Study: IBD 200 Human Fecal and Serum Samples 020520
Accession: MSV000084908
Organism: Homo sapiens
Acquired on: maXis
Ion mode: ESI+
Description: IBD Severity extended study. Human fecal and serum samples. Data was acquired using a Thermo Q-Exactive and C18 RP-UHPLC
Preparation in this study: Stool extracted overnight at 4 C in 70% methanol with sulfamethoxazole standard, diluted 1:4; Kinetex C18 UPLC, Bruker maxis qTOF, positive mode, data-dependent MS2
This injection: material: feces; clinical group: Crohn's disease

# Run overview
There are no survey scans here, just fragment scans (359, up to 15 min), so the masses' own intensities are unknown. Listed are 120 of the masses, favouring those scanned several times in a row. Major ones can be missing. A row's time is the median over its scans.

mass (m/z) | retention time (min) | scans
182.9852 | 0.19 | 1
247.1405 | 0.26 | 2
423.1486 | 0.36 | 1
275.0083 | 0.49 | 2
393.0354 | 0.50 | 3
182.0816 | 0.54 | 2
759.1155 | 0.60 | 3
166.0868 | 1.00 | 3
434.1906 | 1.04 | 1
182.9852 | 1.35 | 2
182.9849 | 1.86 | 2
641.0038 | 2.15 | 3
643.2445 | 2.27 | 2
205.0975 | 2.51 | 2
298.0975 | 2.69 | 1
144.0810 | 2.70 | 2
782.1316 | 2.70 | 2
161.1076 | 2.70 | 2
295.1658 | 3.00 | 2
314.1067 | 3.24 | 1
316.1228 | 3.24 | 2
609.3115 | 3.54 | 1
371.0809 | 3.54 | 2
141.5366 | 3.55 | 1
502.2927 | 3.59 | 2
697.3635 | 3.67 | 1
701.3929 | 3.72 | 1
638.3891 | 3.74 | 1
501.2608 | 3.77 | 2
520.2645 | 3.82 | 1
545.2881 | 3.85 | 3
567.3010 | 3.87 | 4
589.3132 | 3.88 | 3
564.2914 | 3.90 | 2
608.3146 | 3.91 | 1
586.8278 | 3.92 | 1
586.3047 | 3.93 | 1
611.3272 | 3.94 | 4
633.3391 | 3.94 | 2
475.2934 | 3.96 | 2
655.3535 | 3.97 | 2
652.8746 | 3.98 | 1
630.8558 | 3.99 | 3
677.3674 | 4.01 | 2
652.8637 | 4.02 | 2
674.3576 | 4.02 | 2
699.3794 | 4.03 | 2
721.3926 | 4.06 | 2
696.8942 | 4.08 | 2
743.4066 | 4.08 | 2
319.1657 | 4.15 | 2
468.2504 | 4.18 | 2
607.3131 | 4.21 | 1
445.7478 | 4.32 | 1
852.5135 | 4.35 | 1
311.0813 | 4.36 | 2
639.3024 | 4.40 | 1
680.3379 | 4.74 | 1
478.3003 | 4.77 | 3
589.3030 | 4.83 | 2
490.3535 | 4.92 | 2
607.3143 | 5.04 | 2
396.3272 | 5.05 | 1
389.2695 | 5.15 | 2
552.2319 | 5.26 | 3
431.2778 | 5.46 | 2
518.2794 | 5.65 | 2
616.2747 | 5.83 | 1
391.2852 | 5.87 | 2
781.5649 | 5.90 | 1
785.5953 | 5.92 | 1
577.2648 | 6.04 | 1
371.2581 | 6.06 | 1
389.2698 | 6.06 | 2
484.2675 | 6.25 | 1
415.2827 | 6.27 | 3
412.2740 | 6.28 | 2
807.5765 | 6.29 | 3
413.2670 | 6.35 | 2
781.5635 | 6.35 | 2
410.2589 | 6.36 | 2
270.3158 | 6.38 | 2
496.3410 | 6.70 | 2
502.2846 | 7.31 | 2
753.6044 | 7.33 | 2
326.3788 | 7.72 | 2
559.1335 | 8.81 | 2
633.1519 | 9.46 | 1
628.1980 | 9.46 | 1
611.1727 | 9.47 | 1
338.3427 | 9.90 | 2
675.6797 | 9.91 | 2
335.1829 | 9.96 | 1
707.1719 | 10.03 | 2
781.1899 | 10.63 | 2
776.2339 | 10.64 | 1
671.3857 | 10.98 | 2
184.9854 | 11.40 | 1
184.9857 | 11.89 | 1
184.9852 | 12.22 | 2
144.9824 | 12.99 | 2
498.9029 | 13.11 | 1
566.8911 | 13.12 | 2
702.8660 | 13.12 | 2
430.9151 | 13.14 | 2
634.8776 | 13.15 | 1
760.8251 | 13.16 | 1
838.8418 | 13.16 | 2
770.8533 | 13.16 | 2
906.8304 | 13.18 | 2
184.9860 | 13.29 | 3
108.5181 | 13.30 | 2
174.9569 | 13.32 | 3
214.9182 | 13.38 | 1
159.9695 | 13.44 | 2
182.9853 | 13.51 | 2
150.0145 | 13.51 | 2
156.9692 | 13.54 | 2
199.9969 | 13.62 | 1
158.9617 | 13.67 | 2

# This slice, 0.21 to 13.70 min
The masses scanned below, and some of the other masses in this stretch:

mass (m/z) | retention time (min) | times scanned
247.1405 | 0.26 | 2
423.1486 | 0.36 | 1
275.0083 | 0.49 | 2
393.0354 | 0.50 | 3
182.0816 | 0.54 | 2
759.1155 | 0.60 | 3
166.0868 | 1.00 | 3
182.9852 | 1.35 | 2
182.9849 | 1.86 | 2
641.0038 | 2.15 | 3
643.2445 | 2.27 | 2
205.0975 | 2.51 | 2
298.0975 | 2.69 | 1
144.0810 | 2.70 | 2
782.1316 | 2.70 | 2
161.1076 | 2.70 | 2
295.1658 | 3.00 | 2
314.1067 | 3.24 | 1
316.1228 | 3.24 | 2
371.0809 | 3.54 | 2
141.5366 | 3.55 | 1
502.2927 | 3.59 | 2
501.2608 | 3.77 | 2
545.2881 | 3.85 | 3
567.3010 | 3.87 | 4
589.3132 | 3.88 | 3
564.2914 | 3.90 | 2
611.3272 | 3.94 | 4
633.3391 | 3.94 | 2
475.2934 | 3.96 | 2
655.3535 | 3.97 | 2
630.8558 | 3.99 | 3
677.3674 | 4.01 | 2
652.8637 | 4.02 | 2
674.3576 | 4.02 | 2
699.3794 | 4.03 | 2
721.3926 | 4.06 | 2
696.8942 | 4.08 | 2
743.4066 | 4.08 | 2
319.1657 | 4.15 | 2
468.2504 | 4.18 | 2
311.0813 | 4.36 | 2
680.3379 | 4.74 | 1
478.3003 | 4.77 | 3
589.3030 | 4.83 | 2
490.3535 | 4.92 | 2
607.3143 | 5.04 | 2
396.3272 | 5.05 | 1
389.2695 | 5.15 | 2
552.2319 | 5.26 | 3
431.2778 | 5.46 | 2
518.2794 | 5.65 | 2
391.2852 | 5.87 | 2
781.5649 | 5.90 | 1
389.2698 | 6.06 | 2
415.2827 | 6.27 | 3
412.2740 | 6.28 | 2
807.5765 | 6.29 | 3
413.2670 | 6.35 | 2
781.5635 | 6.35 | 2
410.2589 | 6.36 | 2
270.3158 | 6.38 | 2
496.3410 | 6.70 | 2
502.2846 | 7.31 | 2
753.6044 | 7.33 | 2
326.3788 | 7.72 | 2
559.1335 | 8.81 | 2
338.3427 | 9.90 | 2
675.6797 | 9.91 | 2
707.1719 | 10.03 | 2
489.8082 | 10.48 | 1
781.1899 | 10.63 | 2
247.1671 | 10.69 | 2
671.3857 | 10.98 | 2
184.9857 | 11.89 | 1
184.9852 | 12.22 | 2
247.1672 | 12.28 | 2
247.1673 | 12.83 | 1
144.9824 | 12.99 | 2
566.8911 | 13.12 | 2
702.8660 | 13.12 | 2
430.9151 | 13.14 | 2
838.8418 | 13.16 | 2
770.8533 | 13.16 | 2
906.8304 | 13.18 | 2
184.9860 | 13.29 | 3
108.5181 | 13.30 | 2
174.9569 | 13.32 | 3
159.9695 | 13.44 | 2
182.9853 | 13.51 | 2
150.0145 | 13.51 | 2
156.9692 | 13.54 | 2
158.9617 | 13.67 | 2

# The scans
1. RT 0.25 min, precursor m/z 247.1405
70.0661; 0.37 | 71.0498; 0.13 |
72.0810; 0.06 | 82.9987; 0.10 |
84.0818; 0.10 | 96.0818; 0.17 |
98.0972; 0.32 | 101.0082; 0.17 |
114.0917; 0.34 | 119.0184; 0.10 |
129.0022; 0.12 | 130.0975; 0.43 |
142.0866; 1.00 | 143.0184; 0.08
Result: Tentatively Octopine, CC(NC(CCCNC(=N)N)C(=O)O)C(=O)O (C9H18N4O4, [M+H]+). Class: Carboxylic acids and derivatives.
Structure candidates for C9H18N4O4 [M+H]+, most likely first:
- 0.65 Octopine, CC(NC(CCCNC(=N)N)C(=O)O)C(=O)O
- 0.35 something else
Fragment ions:
- 142.0866 C7H12NO2+ (C2H7N3O2 lost)
- 130.0975 C5H12N3O+ (C4H7NO3 lost)
- 114.0917 C6H12NO+ (C3H7N3O3 lost)
- 98.0972 C6H12N+ (C3H7N3O4 lost)
- 72.0810 C4H10N+ (C5H9N3O4 lost)
- 71.0498 C4H7O+ (C5H12N4O3 lost)

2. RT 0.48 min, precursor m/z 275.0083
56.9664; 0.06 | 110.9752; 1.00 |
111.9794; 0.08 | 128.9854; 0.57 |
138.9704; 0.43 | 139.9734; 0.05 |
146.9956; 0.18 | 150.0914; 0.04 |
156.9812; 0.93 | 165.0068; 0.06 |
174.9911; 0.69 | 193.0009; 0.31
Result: Likely metal adduct ion.

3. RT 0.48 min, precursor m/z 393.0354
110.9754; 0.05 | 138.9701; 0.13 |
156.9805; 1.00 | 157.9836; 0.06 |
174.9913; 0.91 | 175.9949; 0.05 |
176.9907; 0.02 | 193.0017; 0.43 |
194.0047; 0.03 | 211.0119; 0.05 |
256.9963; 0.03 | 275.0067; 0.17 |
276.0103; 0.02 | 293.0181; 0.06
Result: Tentative formulas, best first: C11H13N4O10S+ 0.55. If right, neutral C11H12N4O10S, [M+H]+. Under C11H13N4O10S+: fragment formulas: 293.0181 C7H9N4O7S+, 138.9701 C2H3O5S+, 110.9754 CH3O4S+. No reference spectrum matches.

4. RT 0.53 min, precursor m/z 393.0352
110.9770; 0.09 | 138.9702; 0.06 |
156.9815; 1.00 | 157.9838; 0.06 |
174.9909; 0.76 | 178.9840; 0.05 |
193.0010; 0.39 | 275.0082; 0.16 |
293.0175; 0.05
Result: Tentative formulas, best first: C11H13N4O10S+ 0.54. If right, neutral C11H12N4O10S, [M+H]+. Under C11H13N4O10S+: assigned ions: 293.0175 C7H9N4O7S+, 275.0082 C7H7N4O6S+, 174.9909 C2H7O7S+, 138.9702 C2H3O5S+. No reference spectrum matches.

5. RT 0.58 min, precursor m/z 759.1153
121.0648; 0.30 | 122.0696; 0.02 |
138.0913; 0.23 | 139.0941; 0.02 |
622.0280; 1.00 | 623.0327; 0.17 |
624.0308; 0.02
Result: Low-mass fragments fit 138.0913 C8H12NO+, 121.0648 C8H9O+. No confident formula. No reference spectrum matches.

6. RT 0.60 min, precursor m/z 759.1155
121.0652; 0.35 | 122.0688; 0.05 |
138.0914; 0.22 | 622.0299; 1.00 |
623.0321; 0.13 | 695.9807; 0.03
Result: Low-mass fragments fit 138.0914 C8H12NO+, 121.0652 C8H9O+. No confident formula. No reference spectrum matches.

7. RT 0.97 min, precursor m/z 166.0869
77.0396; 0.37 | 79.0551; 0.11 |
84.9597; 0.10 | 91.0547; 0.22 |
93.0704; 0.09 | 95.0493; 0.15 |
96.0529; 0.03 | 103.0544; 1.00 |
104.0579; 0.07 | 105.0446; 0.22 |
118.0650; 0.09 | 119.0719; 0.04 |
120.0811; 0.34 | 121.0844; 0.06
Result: Tentatively Phenylalanine, NC(Cc1ccccc1)C(=O)O (C9H11NO2, [M+H]+).
Structure candidates for C9H11NO2 [M+H]+, most likely first:
- 0.66 Phenylalanine, NC(Cc1ccccc1)C(=O)O
- 0.34 something else
Fragment ions:
- 120.0811 C8H10N+ (CH2O2 lost)
- 118.0650 C8H8N+ (CH4O2 lost)
- 103.0544 C8H7+ (CH5NO2 lost)
- 95.0493 C6H7O+ (C3H5NO lost)
- 93.0704 C7H9+ (C2H3NO2 lost)
- 91.0547 C7H7+ (C2H5NO2 lost)
- 79.0551 C6H7+ (C3H5NO2 lost)
- 77.0396 C6H5+ (C3H7NO2 lost)

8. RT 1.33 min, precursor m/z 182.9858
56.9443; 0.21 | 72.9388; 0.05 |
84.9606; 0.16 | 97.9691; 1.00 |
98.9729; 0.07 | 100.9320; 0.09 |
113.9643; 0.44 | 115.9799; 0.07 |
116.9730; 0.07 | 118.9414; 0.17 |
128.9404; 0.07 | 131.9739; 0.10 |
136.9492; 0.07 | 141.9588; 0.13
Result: Likely inorganic or metal-containing ion.

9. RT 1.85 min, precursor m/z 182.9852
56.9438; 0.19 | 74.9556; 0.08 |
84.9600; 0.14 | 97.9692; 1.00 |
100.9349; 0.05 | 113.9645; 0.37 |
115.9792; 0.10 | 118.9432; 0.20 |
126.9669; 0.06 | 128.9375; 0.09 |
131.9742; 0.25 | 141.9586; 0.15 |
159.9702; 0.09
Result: Likely inorganic or metal-containing ion.

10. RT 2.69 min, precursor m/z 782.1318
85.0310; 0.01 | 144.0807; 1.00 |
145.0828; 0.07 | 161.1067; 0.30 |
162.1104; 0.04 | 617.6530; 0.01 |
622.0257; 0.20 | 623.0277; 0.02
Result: Low-mass fragments fit 161.1067 C10H13N2+, 144.0807 C10H10N+. No confident formula. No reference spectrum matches.

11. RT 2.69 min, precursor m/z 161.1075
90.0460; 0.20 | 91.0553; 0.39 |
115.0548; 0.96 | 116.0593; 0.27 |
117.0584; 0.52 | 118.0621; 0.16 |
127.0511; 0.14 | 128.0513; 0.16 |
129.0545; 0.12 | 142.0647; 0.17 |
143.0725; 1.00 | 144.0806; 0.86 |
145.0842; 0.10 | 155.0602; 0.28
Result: [M+H]+ of C10H12N2, probably Tryptamine, NCCc1c[nH]c2ccccc12. Class: Indoles and derivatives.
Structure candidates for C10H12N2 [M+H]+, most likely first:
- 0.79 Tryptamine, NCCc1c[nH]c2ccccc12
- 0.21 something else
Fragment ions:
- 144.0806 C10H10N+ (NH3 lost)
- 143.0725 C10H9N+•
- 115.0548 C9H7+ (CH6N2 lost)
- 90.0460 C7H6+•

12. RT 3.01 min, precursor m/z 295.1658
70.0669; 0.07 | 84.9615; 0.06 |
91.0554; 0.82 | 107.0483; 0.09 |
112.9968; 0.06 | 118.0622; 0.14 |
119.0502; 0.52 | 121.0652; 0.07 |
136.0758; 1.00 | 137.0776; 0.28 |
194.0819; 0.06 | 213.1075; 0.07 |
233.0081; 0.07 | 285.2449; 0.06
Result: Ion formula C15H23N2O4+; adduct and structure open. This scan alone may not settle the call.

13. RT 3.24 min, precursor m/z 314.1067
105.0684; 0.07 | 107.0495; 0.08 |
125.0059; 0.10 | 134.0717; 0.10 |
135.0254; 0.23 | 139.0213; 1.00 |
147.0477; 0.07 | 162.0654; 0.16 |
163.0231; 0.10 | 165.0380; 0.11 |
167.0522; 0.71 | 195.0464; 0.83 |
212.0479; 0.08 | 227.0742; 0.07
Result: Ion formula probably C14H20NO5S+.
Fragment ions:
- 227.0742 C11H15O3S+ (C3H5NO2 lost)
- 167.0522 C9H11OS+ (C5H9NO4 lost)
- 147.0477 C6H11O2S+ (C8H9NO3 lost)
- 139.0213 C7H7OS+ (C7H13NO4 lost)
- 135.0254 C8H7S+ (C6H13NO5 lost)
- 125.0059 C6H5OS+ (C8H15NO4 lost)
- 107.0495 C7H7O+

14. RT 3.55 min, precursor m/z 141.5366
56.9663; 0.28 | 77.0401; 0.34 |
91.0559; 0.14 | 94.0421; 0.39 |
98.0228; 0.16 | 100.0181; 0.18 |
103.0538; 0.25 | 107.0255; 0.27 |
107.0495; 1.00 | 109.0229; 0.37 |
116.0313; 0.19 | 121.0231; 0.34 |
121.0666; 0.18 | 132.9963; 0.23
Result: No confident formula. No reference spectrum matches.

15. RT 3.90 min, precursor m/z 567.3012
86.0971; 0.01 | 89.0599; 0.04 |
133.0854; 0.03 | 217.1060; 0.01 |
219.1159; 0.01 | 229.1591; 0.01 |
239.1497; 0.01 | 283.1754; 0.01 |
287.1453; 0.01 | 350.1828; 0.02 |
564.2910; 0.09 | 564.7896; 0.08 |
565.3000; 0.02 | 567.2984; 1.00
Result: Low-mass fragments fit 89.0599 C4H9O2+, 86.0971 C5H12N+. Commonly read as 89.0599 (polyethylene glycol unit), though other structures fit. No confident formula. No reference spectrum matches.

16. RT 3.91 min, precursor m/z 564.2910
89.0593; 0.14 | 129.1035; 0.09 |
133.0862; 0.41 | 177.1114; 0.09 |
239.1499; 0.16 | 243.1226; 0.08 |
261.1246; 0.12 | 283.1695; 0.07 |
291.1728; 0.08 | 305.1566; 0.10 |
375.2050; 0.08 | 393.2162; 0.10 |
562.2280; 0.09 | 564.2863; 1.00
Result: Low-mass fragments fit 133.0862 C6H13O3+, 89.0593 C4H9O2+. Commonly read as 133.0862 (polyethylene glycol unit), 89.0593 (polyethylene glycol unit), though other structures fit. No confident formula. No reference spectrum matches.

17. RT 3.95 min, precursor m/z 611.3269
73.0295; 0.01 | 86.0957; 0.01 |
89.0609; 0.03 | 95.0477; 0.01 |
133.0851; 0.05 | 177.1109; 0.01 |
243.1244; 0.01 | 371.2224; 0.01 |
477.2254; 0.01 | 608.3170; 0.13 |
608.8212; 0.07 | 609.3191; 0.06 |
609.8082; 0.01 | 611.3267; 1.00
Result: Low-mass fragments fit 86.0957 C5H12N+. No confident formula. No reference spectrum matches.

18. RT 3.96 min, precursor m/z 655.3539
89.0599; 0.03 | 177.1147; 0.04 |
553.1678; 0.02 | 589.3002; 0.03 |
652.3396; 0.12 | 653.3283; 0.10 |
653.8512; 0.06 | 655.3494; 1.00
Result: Ion formula probably C28H56NaO15+. This scan alone may not settle the call.

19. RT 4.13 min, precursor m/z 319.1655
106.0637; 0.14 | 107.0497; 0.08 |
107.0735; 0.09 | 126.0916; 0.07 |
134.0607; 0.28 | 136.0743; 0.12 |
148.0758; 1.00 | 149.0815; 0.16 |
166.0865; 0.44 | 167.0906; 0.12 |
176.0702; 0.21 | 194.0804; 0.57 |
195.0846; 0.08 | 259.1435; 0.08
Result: C17H23N2O4+; most likely C17H22N2O4 as [M+H]+. No structure assigned.
Fragment ions:
- 259.1435 C15H19N2O2+ (C2H4O2 lost)
- 194.0804 C10H12NO3+ (C7H11NO lost)
- 176.0702 C10H10NO2+ (C7H13NO2 lost)
- 166.0865 C9H12NO2+ (C8H11NO2 lost)
- 148.0758 C9H10NO+ (C8H13NO3 lost)
- 134.0607 C8H8NO+ (C9H15NO3 lost)
- 126.0916 C7H12NO+ (C10H11NO3 lost)
- 107.0497 C7H7O+

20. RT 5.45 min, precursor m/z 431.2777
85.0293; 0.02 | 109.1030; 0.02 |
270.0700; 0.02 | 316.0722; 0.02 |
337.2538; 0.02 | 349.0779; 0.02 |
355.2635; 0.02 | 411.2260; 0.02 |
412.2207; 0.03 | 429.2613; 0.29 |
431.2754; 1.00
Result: Ion formula C24H40NaO5+; adduct and structure open.

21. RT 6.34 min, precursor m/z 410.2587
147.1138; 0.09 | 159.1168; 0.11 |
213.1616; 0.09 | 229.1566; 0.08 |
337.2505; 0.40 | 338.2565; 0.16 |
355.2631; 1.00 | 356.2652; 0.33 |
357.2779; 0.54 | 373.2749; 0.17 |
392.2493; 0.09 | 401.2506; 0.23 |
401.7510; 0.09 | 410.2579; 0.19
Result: Low-mass fragments fit 159.1168 C12H15+. No confident formula. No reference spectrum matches.

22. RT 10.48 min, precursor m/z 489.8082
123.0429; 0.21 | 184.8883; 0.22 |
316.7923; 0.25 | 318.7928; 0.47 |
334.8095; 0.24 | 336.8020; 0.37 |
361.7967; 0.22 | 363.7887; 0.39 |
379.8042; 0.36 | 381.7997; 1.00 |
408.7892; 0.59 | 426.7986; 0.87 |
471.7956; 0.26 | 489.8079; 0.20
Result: Likely inorganic or metal-containing ion.

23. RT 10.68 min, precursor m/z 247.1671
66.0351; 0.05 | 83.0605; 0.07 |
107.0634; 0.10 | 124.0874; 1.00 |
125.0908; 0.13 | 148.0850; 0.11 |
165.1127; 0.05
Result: Ion formula probably C12H19N6+.
Fragment ions:
- 165.1127 C8H13N4+ (C4H6N2 lost)
- 124.0874 C6H10N3+ (C6H9N3 lost)
- 83.0605 C4H7N2+ (C8H12N4 lost)

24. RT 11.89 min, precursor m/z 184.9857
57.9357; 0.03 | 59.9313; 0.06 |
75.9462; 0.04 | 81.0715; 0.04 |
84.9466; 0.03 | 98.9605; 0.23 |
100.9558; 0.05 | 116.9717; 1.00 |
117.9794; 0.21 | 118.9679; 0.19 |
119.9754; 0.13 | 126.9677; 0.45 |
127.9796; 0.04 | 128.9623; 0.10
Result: Likely inorganic or metal-containing ion.

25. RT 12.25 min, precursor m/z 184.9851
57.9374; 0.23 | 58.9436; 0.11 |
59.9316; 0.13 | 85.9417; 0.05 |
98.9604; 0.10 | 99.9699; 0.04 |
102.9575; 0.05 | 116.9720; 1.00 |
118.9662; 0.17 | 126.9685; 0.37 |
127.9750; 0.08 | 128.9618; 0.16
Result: Likely inorganic or metal-containing ion.

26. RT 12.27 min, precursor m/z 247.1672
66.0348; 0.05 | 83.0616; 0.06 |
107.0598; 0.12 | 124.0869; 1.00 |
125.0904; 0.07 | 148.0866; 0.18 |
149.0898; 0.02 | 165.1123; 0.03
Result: Ion formula probably C12H19N6+.
Fragment ions:
- 148.0866 C8H10N3+ (C4H9N3 lost)
- 124.0869 C6H10N3+ (C6H9N3 lost)
- 107.0598 C6H7N2+ (C6H12N4 lost)
- 66.0348 C4H4N+ (C8H15N5 lost)

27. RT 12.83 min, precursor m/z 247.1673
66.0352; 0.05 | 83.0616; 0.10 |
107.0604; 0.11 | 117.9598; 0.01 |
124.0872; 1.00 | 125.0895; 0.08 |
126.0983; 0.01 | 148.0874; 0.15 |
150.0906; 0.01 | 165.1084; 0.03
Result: Ion formula probably C12H19N6+.
Fragment ions:
- 148.0874 C8H10N3+ (C4H9N3 lost)
- 124.0872 C6H10N3+ (C6H9N3 lost)
- 107.0604 C6H7N2+ (C6H12N4 lost)

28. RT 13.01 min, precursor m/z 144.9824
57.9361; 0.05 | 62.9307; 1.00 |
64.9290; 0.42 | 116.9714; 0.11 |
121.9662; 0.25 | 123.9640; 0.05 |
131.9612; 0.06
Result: Likely inorganic or metal-containing ion.

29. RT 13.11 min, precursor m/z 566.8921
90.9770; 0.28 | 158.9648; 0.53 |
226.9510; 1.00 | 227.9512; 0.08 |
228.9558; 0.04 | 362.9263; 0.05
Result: Likely salt cluster ion.

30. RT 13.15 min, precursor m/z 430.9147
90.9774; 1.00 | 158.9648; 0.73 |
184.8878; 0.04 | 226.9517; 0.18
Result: Likely salt cluster ion.

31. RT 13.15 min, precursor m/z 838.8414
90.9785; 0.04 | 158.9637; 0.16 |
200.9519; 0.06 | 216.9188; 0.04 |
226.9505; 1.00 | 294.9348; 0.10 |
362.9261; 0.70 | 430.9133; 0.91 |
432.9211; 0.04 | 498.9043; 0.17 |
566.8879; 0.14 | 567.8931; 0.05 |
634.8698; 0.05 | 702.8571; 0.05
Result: Likely salt cluster ion.

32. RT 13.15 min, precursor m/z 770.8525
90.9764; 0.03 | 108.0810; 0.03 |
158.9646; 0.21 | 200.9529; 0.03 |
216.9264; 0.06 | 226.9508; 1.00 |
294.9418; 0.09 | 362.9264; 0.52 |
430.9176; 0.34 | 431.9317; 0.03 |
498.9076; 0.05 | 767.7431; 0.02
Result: Likely salt cluster ion. This scan alone may not settle the call.

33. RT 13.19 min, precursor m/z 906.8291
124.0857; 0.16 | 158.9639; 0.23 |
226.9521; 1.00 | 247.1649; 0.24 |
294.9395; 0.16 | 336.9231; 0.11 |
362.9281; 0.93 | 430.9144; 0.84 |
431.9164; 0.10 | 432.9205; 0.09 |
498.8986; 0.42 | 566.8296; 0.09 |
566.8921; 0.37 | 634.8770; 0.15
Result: Likely salt cluster ion.

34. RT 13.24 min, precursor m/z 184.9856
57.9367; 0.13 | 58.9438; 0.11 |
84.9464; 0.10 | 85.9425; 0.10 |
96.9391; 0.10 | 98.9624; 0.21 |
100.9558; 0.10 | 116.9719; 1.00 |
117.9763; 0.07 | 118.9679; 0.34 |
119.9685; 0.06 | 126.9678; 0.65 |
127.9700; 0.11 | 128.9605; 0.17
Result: Likely inorganic or metal-containing ion.

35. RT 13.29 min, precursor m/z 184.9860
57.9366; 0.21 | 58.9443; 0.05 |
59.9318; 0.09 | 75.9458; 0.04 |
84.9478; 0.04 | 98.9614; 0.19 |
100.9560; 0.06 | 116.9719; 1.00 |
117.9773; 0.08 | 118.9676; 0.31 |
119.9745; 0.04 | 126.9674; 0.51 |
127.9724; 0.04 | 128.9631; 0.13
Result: Likely inorganic or metal-containing ion.

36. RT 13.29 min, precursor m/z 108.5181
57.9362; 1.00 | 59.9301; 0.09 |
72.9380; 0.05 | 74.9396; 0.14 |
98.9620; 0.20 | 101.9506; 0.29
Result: Likely inorganic or metal-containing ion.

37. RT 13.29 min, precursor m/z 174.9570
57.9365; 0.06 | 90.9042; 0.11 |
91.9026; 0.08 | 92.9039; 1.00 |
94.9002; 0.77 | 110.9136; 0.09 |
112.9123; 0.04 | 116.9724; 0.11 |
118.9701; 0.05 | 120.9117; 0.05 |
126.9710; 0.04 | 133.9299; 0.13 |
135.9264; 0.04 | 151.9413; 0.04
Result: Likely inorganic or metal-containing ion.

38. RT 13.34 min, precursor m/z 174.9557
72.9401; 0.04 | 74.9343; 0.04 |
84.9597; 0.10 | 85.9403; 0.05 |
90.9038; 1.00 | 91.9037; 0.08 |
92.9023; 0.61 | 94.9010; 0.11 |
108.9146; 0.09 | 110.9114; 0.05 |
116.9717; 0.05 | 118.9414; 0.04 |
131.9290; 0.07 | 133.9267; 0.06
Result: Likely inorganic or metal-containing ion.

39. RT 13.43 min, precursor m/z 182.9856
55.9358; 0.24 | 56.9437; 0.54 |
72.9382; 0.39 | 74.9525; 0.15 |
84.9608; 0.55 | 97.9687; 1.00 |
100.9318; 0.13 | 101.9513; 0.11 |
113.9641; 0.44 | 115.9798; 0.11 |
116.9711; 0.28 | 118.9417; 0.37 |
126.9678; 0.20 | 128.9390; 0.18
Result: Likely inorganic or metal-containing ion.

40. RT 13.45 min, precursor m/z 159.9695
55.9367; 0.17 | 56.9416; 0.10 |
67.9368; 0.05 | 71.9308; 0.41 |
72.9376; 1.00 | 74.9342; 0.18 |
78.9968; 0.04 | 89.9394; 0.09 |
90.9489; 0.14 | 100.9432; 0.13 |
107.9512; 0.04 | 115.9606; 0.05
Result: Likely inorganic or metal-containing ion.

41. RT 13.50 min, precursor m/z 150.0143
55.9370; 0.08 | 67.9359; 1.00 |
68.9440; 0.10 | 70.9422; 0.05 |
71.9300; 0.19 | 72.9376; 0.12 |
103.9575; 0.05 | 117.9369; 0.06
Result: Likely inorganic or metal-containing ion. This scan alone may not settle the call.

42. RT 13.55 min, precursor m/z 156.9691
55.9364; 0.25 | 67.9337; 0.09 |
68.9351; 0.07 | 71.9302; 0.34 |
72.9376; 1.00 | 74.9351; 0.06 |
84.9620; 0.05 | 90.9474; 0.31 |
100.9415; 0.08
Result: Likely inorganic or metal-containing ion.

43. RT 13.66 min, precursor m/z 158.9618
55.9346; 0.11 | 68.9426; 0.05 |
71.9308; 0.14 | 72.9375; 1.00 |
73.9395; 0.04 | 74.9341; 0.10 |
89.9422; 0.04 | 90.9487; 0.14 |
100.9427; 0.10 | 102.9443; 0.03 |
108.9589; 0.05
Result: Likely salt cluster ion.

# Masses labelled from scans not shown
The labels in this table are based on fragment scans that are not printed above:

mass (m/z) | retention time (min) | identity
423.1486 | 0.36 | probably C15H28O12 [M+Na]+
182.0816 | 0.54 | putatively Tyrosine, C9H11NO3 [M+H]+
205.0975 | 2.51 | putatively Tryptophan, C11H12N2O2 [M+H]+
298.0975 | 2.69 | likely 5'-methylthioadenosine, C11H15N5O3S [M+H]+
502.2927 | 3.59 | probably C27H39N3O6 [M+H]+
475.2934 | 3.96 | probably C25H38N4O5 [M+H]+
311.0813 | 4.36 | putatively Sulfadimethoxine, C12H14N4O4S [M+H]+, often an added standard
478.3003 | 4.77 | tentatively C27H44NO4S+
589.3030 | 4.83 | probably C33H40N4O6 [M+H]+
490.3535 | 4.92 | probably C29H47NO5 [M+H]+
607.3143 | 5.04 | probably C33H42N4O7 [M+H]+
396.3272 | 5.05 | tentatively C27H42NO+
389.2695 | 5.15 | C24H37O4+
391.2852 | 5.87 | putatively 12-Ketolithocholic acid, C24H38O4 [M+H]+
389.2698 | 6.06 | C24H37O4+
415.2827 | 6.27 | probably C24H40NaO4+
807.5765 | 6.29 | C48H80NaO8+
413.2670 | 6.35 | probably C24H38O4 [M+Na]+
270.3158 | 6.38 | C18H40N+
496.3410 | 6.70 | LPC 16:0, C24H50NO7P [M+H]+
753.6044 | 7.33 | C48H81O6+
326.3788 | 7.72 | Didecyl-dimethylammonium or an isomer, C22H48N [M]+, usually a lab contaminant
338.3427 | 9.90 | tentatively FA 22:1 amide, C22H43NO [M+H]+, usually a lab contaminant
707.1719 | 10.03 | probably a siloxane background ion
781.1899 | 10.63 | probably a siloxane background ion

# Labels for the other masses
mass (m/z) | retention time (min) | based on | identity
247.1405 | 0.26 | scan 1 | tentatively Octopine, C9H18N4O4 [M+H]+
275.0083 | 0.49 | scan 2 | probably a metal adduct ion
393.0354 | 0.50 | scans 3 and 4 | unknown
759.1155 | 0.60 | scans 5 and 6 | unknown
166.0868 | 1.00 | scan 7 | tentatively Phenylalanine, C9H11NO2 [M+H]+
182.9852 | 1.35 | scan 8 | probably an inorganic or metal-containing ion
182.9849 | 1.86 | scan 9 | probably an inorganic or metal-containing ion
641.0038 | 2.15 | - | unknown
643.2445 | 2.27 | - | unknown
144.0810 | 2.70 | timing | probably [M+H-NH3]+ of the molecule that gives 161.1076 (likely Tryptamine)
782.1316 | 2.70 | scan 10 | unknown
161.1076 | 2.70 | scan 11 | likely Tryptamine, C10H12N2 [M+H]+
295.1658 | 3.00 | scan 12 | probably C15H23N2O4+
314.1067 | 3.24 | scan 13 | tentatively C14H20NO5S+
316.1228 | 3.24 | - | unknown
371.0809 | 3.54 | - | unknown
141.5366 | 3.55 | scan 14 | unknown
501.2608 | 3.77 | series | probably a PEG-type polymer or detergent, in a series with steps of C2H4O
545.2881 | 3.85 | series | probably a PEG-type polymer or detergent, in a series with steps of C2H4O
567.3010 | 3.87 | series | probably a PEG-type polymer or detergent, in a series with steps of C2H4O
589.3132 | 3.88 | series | probably a PEG-type polymer or detergent, in a series with steps of C2H4O
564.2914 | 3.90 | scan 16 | unknown
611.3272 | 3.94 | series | probably a PEG-type polymer or detergent, in a series with steps of C2H4O
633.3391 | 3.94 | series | probably a PEG-type polymer or detergent, in a series with steps of C2H4O
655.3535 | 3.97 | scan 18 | tentatively C28H56NaO15+, in a PEG-type series, so probably a contaminant
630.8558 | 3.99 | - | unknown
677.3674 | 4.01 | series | probably a PEG-type polymer or detergent, in a series with steps of C2H4O
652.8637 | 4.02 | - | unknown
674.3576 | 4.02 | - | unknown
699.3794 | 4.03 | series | probably a PEG-type polymer or detergent, in a series with steps of C2H4O
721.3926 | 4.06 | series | probably a PEG-type polymer or detergent, in a series with steps of C2H4O
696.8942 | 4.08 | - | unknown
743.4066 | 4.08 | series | probably a PEG-type polymer or detergent, in a series with steps of C2H4O
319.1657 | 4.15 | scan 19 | probably C17H22N2O4 [M+H]+
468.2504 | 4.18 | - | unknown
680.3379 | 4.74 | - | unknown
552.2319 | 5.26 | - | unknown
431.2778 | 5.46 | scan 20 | probably C24H40NaO5+
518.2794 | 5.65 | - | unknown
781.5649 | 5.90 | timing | probably [2M+H]+ of the molecule that gives 391.2852 (putatively 12-Ketolithocholic acid)
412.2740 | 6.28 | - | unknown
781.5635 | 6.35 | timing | probably [2M+H]+ of the molecule that gives 413.2670 (C24H38O4)
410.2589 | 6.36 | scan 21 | unknown
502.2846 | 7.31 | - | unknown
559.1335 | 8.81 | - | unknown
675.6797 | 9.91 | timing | probably [2M+H]+ of the molecule that gives 338.3427 (tentatively FA 22:1 amide), usually a lab contaminant
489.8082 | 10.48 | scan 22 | probably an inorganic or metal-containing ion
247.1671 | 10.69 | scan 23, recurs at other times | tentatively C12H19N6+ (perhaps background, or a peak's tail)
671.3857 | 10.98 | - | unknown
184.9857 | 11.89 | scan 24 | probably an inorganic or metal-containing ion
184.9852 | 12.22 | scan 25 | probably an inorganic or metal-containing ion
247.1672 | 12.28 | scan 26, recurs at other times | tentatively C12H19N6+ (perhaps background, or a peak's tail)
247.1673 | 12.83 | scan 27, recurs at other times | tentatively C12H19N6+ (perhaps background, or a peak's tail)
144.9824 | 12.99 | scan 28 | probably an inorganic or metal-containing ion
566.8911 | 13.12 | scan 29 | probably a salt cluster ion
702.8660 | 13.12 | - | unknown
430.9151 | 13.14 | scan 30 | probably a salt cluster ion
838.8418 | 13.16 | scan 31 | probably a salt cluster ion
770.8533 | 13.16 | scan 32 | probably a salt cluster ion
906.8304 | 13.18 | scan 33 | probably a salt cluster ion
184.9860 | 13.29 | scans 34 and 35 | probably an inorganic or metal-containing ion
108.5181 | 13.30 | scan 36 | probably an inorganic or metal-containing ion
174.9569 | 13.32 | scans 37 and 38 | probably an inorganic or metal-containing ion
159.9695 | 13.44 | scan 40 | probably an inorganic or metal-containing ion
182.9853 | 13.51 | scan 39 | probably an inorganic or metal-containing ion
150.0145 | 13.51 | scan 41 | probably an inorganic or metal-containing ion
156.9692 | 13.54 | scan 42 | probably an inorganic or metal-containing ion
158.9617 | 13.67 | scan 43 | probably a salt cluster ion

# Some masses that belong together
- At 2.70 min, 2 masses probably come from one molecule, likely Tryptamine (C10H12N2): 161.1076 [M+H]+ and 144.0810 [M+H-NH3]+.
- At 5.87 min, 2 masses probably come from one molecule, putatively 12-Ketolithocholic acid (C24H38O4): 391.2852 [M+H]+ and 781.5649 [2M+H]+.
- At 6.35 min, 2 masses probably come from one molecule, C24H38O4: 413.2670 [M+Na]+ and 781.5635 [2M+H]+.
- At 9.90 min, 2 masses probably come from one molecule, tentatively FA 22:1 amide (C22H43NO), usually a lab contaminant: 338.3427 [M+H]+ and 675.6797 [2M+H]+.